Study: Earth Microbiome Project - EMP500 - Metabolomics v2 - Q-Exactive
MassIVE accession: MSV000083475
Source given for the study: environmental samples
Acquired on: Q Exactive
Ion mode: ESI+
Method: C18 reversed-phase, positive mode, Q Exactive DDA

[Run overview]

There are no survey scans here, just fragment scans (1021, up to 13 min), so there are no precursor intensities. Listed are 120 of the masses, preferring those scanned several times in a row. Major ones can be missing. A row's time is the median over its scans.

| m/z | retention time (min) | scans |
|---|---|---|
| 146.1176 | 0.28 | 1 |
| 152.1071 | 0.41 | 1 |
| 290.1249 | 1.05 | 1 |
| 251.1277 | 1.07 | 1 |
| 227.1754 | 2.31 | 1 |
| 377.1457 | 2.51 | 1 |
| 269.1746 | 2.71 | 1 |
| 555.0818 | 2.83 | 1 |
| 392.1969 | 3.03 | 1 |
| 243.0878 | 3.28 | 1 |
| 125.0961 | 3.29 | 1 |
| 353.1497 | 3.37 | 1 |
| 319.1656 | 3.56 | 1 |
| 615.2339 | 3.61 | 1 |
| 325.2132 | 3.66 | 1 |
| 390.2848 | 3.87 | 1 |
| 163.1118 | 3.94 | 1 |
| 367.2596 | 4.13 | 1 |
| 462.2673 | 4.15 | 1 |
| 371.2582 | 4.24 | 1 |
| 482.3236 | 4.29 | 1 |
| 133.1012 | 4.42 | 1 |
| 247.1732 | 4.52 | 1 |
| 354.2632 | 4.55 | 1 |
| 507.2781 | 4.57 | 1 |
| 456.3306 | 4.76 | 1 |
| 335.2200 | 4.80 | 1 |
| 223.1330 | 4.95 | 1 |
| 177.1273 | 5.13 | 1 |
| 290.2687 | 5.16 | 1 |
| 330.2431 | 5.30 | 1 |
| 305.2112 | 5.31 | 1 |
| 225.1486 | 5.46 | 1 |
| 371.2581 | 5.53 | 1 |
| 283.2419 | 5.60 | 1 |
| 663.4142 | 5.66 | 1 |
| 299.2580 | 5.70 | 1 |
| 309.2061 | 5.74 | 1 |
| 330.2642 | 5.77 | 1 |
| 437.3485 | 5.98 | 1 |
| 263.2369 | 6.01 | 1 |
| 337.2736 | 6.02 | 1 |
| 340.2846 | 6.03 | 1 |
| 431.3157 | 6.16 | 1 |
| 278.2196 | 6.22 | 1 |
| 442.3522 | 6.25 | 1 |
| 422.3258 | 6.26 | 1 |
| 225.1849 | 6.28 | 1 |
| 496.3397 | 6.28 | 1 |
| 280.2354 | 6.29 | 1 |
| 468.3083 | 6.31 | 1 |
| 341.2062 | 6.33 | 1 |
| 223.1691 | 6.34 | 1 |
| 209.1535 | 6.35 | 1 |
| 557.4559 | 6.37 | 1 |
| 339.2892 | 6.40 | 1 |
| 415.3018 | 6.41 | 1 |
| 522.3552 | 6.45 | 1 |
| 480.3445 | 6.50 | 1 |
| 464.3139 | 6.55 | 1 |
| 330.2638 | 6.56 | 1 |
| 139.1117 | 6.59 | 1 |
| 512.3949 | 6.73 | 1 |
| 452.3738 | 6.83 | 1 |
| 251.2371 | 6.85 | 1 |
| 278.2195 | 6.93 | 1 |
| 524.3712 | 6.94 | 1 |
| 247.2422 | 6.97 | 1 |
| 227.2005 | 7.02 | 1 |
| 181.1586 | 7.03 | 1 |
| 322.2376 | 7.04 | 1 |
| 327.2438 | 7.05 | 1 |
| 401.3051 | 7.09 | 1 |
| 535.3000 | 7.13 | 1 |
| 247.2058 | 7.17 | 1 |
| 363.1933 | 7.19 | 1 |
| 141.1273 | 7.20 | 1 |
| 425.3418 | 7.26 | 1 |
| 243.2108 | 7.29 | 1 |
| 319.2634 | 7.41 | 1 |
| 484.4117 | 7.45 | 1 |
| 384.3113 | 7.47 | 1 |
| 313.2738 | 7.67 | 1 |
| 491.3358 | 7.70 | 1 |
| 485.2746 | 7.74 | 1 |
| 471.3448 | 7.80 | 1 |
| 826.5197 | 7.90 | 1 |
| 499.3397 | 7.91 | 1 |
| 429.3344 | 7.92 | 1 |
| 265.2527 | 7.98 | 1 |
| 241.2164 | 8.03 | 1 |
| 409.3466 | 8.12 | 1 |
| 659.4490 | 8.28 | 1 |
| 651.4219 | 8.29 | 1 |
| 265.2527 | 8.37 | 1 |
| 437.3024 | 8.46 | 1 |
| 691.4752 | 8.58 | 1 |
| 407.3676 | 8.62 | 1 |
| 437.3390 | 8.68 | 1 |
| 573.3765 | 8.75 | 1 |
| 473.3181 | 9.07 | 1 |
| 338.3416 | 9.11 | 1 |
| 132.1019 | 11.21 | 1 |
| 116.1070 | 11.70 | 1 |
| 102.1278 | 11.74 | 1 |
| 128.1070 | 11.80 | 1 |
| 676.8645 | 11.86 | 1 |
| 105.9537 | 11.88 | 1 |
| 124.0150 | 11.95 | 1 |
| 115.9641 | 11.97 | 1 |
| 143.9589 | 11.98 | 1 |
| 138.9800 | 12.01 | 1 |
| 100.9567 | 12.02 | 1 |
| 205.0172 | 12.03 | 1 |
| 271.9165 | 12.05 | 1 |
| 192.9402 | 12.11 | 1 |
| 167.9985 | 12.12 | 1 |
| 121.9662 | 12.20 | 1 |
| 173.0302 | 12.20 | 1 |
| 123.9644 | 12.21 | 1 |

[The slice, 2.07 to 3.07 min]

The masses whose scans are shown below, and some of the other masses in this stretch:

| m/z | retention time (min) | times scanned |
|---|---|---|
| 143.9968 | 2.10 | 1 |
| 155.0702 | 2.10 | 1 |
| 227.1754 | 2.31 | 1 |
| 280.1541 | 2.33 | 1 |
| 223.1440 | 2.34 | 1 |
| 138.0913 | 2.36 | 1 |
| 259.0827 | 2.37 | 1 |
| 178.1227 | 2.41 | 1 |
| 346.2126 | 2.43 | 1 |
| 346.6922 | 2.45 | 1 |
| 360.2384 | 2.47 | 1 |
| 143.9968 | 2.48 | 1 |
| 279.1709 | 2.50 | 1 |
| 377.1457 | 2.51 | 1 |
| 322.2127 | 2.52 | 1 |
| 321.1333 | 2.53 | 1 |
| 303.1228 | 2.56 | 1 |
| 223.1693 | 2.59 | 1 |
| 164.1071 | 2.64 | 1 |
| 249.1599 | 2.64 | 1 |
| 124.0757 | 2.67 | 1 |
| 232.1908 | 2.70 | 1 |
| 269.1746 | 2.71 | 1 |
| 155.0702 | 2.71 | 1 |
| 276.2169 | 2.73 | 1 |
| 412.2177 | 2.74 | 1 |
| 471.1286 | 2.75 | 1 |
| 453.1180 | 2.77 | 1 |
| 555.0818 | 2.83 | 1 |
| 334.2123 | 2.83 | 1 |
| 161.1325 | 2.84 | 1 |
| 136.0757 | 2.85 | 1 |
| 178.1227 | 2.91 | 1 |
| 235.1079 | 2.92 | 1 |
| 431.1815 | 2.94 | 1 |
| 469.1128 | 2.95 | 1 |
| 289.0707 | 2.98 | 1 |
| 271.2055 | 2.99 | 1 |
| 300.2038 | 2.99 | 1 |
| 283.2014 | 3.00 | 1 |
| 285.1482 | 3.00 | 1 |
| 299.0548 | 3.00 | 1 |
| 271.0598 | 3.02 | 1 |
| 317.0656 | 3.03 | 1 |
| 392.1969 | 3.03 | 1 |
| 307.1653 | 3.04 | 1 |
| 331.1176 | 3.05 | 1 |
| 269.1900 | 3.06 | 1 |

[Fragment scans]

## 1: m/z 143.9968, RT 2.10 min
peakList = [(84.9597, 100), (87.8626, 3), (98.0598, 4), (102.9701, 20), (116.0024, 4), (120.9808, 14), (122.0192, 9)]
Reads as inorganic or metal-containing ion.

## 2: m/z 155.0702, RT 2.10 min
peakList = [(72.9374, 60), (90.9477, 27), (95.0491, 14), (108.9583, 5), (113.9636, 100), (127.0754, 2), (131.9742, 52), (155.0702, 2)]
The ion is C8H11O3+. Some main peaks are unassigned, so the spectrum may be mixed.

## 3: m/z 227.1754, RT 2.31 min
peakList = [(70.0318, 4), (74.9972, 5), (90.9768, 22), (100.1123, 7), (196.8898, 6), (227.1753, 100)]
Best ion formula, uncertain: C12H23N2O2+. Another ion of the same compound would help confirm this.

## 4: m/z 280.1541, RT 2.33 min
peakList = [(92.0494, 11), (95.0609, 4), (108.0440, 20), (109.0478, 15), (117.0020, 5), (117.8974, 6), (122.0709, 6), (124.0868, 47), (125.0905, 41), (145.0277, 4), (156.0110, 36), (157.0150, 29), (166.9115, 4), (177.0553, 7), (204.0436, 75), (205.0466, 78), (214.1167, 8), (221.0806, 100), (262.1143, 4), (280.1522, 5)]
Tentatively Feruloylcholine, COc1cc(C=CC(=O)OCC[N+](C)(C)C)ccc1O (C15H22NO4, [M]+).

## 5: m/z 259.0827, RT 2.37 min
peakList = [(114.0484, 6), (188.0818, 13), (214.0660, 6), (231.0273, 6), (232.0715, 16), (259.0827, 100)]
Ion C12H11N4O3+, likely [M+H]+ of C12H10N4O3; structure open.
Candidates for C12H10N4O3 [M+H]+, with the chance of each:
0.12 Cn1c2nc3ccccc3[n+](=O)c-2c([O-])n(C)c1=O
0.11 Cc1cc2[nH]c3nc(=O)[nH]c(=O)c-3nc2c(O)c1C (in silico)
0.04 9-hydroxy-7,8-dimethyl-1H-benzo[g]pteridine-2,4-dione, Cc1cc2nc3c(=O)[nH]c(=O)nc-3[nH]c2c(O)c1C (in silico)
0.73 something else

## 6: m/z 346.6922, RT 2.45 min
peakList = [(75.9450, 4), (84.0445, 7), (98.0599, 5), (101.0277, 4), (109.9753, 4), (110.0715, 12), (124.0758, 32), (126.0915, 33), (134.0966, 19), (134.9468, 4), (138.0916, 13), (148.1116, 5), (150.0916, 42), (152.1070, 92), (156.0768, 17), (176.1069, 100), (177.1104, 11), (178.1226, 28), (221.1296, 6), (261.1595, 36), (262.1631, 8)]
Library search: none. No formula scored well. By mass alone: 138.0916 C8H12NO+, 134.0966 C9H12N+, 126.0915 C7H12NO+, 124.0758 C7H10NO+, 110.0715 C5H8N3+.

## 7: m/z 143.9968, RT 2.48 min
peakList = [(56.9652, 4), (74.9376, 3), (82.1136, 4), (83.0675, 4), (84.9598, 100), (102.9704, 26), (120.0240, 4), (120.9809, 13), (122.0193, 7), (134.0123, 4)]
Reads as inorganic or metal-containing ion.

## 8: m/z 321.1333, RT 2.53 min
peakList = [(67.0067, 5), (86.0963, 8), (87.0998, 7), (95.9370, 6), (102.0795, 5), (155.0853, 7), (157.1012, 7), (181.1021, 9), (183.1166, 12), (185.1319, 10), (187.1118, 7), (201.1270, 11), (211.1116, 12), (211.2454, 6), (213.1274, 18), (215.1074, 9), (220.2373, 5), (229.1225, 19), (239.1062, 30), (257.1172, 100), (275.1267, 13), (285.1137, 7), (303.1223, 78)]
Peaks explained: 303.1223 C17H19O5+, 257.1172 C16H17O3+. Ion C17H21O6+, likely [M+H]+ of C17H20O6; structure open.
Candidates for C17H20O6 [M+H]+, with the chance of each:
0.07 CC12C(=O)OC3CC4=C(O)C(=O)CCC4C4(CCC1(O)OC4)C32
0.04 CCC1OC(=O)C2=C1CC1OC(=O)C3(C)C(O)C4OC4C2(C)C13
0.89 something else

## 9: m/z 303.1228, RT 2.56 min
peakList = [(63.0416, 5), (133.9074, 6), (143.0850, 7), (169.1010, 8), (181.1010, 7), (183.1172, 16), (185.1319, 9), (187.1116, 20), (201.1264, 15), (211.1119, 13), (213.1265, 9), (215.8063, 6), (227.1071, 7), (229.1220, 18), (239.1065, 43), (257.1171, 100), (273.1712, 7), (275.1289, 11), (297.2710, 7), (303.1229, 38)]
Appears at about the same time as scan 8, and together they fit one molecule, C17H20O6, as [M+H]+ there and [M+H-H2O]+ here. That would make the ion C17H19O5+.

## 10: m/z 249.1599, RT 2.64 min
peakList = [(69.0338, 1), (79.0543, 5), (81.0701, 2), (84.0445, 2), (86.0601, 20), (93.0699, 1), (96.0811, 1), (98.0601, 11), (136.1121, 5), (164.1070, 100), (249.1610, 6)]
Ion C14H21N2O2+, likely [M+H]+ of C14H20N2O2; structure open.

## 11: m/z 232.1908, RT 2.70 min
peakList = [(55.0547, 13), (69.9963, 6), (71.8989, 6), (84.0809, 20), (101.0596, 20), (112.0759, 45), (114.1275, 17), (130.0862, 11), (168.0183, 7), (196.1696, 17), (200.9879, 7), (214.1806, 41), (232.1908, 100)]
Fragment formulas: 214.1806 C12H24NO2+, 112.0759 C6H10NO+. Ion C12H26NO3+, likely [M+H]+ of C12H25NO3; structure open.

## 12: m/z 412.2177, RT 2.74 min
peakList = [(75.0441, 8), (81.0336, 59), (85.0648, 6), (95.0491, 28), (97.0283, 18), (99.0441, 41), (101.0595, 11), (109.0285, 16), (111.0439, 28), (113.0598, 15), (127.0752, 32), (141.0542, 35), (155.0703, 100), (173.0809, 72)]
Peaks explained: 173.0809 C8H13O4+, 155.0703 C8H11O3+, 141.0542 C7H9O3+, 127.0752 C7H11O2+, 99.0441 C5H7O2+, 81.0336 C5H5O+. Ion C17H34NO10+, likely [M+NH4]+ of C17H30O10; structure open.

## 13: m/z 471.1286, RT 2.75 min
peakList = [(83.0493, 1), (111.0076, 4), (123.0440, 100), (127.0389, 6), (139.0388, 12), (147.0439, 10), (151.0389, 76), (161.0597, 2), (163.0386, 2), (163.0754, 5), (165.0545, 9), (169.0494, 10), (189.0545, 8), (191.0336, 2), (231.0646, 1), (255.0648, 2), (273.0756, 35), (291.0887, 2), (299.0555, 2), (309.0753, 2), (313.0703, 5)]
Best ion formula, uncertain: C24H23O10+.

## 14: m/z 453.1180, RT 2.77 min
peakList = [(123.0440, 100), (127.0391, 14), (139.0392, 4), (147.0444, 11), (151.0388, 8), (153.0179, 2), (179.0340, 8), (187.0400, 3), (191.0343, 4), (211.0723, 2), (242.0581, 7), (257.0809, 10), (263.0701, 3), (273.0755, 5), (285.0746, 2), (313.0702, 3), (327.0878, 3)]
Ion C24H21O9+, likely [M+H]+ of C24H20O9; structure open. Likely class: Flavonoids.
Candidates for C24H20O9 [M+H]+, with the chance of each:
0.23 Cinchonain-Ib, O=C1CC(c2ccc(O)c(O)c2)c2c(cc(O)c3c2OC(c2ccc(O)c(O)c2)C(O)C3)O1
0.05 O=C(C=Cc1ccc(O)c(O)c1)OC1Cc2c(O)cc(O)cc2OC1c1ccc(O)c(O)c1
0.03 cinchonain Id, O=C1CC(c2ccc(O)c(O)c2)c2c(O)cc3c(c2O1)CC(O)C(c1ccc(O)c(O)c1)O3
0.69 something else

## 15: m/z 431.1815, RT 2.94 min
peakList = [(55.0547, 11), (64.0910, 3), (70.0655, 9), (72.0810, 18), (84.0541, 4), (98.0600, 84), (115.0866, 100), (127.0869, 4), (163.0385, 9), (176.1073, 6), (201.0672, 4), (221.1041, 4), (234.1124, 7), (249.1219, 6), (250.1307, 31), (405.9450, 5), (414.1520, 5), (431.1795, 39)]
Peaks explained: 163.0385 C9H7O3+, 115.0866 C5H11N2O+, 98.0600 C5H8NO+, 72.0810 C4H10N+, 70.0655 C4H8N+, 55.0547 C4H7+. Best ion formula, uncertain: C22H27N2O7+.

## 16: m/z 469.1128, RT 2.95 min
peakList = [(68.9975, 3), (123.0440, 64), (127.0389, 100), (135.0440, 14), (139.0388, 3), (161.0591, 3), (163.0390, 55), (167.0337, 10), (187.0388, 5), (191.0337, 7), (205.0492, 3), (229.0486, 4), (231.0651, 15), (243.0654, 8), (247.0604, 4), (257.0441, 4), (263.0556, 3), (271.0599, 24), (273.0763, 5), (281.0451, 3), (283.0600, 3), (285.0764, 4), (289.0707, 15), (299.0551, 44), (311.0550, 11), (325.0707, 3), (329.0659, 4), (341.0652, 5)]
Peaks explained: 163.0390 C9H7O3+, 127.0389 C6H7O3+, 123.0440 C7H7O2+. Ion C24H21O10+, likely [M+H]+ of C24H20O10; structure open.

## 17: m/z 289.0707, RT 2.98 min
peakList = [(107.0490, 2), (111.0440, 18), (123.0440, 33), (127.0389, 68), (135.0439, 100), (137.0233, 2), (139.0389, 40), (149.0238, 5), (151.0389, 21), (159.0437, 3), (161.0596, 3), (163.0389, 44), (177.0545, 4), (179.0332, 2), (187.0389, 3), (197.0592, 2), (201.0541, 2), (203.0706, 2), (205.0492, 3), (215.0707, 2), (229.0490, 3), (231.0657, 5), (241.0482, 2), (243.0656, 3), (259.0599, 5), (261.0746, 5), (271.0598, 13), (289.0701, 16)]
Assigned product ions: 135.0439 C8H7O2+, 127.0389 C6H7O3+. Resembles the [M+H]+ spectrum of Dihydrodaidzein (O=C1c2ccc(O)cc2OCC1c1ccc(O)cc1, m/z 257.0808); the precursor differs by +O2. That gives C15H12O6 ([M+H]+). Treat the relationship as a lead only.

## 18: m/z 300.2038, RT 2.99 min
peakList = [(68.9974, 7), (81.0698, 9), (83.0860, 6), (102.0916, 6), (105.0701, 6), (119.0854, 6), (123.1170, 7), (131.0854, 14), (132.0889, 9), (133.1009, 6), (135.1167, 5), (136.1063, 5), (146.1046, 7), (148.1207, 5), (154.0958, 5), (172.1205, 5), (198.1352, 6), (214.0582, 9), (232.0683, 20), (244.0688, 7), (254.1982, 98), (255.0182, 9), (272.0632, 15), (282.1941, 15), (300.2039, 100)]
Best ion formula, uncertain: C20H27O2+. The selected precursor is its M+1 isotope peak.

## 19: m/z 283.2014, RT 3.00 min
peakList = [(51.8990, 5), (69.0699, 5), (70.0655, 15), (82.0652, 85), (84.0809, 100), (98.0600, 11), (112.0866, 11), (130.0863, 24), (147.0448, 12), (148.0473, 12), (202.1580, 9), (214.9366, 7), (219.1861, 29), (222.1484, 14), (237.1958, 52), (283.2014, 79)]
The ion is C15H27N2O3+. Likely class: Carboxylic acids and derivatives.

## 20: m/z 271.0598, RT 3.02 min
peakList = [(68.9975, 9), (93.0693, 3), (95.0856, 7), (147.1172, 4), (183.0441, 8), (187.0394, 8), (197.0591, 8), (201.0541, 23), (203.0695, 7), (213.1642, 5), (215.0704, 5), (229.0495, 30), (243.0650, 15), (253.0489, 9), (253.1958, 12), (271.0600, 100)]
Appears at about the same time as scan 17, and together they fit one molecule, C15H12O6, as [M+H]+ there and [M+H-H2O]+ here. That would make the ion C15H11O5+.

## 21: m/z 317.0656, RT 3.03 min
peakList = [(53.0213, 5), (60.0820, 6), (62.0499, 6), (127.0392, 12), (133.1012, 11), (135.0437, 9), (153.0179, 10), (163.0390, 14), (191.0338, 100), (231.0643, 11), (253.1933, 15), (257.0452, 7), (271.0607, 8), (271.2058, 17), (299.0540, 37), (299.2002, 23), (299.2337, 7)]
The ion is C16H13O7+.

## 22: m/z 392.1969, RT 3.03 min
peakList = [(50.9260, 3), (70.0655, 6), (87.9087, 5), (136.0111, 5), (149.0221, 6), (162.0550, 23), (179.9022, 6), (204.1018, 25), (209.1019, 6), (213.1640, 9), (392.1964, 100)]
Best ion formula, uncertain: C23H26N3O3+.

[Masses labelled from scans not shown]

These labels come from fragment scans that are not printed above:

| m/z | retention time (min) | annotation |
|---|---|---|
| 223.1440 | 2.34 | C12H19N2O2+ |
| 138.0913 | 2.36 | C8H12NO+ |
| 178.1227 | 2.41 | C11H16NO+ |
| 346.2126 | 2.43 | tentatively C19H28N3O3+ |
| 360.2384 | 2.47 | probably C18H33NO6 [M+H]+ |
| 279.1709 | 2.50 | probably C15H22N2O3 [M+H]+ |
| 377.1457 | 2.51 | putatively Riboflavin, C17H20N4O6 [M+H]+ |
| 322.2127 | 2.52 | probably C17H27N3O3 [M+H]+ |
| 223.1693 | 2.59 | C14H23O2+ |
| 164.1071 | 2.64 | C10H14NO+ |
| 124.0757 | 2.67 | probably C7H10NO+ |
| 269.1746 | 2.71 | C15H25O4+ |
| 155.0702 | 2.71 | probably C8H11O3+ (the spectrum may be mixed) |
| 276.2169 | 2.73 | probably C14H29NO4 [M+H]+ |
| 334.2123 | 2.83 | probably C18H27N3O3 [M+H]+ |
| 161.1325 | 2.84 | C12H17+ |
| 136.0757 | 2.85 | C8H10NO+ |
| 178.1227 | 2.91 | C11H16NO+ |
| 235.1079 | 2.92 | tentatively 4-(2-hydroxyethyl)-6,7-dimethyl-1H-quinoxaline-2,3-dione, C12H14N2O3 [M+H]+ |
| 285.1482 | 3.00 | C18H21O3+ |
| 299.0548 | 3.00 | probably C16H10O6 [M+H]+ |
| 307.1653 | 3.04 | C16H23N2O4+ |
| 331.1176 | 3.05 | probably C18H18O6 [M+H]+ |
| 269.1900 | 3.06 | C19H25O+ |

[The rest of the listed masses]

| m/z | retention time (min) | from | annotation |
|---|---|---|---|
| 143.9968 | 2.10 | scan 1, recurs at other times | probably an inorganic or metal-containing ion (perhaps background, or a peak's tail) |
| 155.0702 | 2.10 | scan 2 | probably C8H11O3+ (the spectrum may be mixed) |
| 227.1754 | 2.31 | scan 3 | tentatively C12H23N2O2+ |
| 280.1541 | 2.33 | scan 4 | tentatively Feruloylcholine, C15H22NO4 [M]+ |
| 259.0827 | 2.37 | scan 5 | probably C12H10N4O3 [M+H]+ |
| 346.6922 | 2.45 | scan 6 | no label |
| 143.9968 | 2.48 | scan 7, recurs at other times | probably an inorganic or metal-containing ion (perhaps background, or a peak's tail) |
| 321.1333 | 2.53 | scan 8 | probably C17H20O6 [M+H]+ |
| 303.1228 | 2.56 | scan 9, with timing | probably [M+H-H2O]+ of the molecule that gives 321.1333 (C17H20O6) |
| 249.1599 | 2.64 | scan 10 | probably C14H20N2O2 [M+H]+ |
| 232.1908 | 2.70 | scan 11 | probably C12H25NO3 [M+H]+ |
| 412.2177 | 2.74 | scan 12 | probably C17H30O10 [M+NH4]+ |
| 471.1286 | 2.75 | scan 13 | tentatively C24H23O10+ |
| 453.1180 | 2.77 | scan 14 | probably C24H20O9 [M+H]+ |
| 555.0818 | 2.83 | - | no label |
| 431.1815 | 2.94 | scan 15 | tentatively C22H27N2O7+ |
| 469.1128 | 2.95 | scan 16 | probably C24H20O10 [M+H]+ |
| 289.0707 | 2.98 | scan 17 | probably C15H12O6 [M+H]+ |
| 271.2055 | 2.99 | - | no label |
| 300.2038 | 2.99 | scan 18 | perhaps an isotope peak of C20H27O2+ |
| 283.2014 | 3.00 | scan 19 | C15H27N2O3+ |
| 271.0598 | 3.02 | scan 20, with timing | probably [M+H-H2O]+ of the molecule that gives 289.0707 (C15H12O6) |
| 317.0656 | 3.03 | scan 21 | C16H13O7+ |
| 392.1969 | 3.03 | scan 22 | tentatively C23H26N3O3+ |

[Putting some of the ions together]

- At 2.53 min, 2 masses probably come from one molecule, C17H20O6: 321.1333 [M+H]+ and 303.1228 [M+H-H2O]+.
- At 2.98 min, 2 masses probably come from one molecule, C15H12O6: 289.0707 [M+H]+ and 271.0598 [M+H-H2O]+.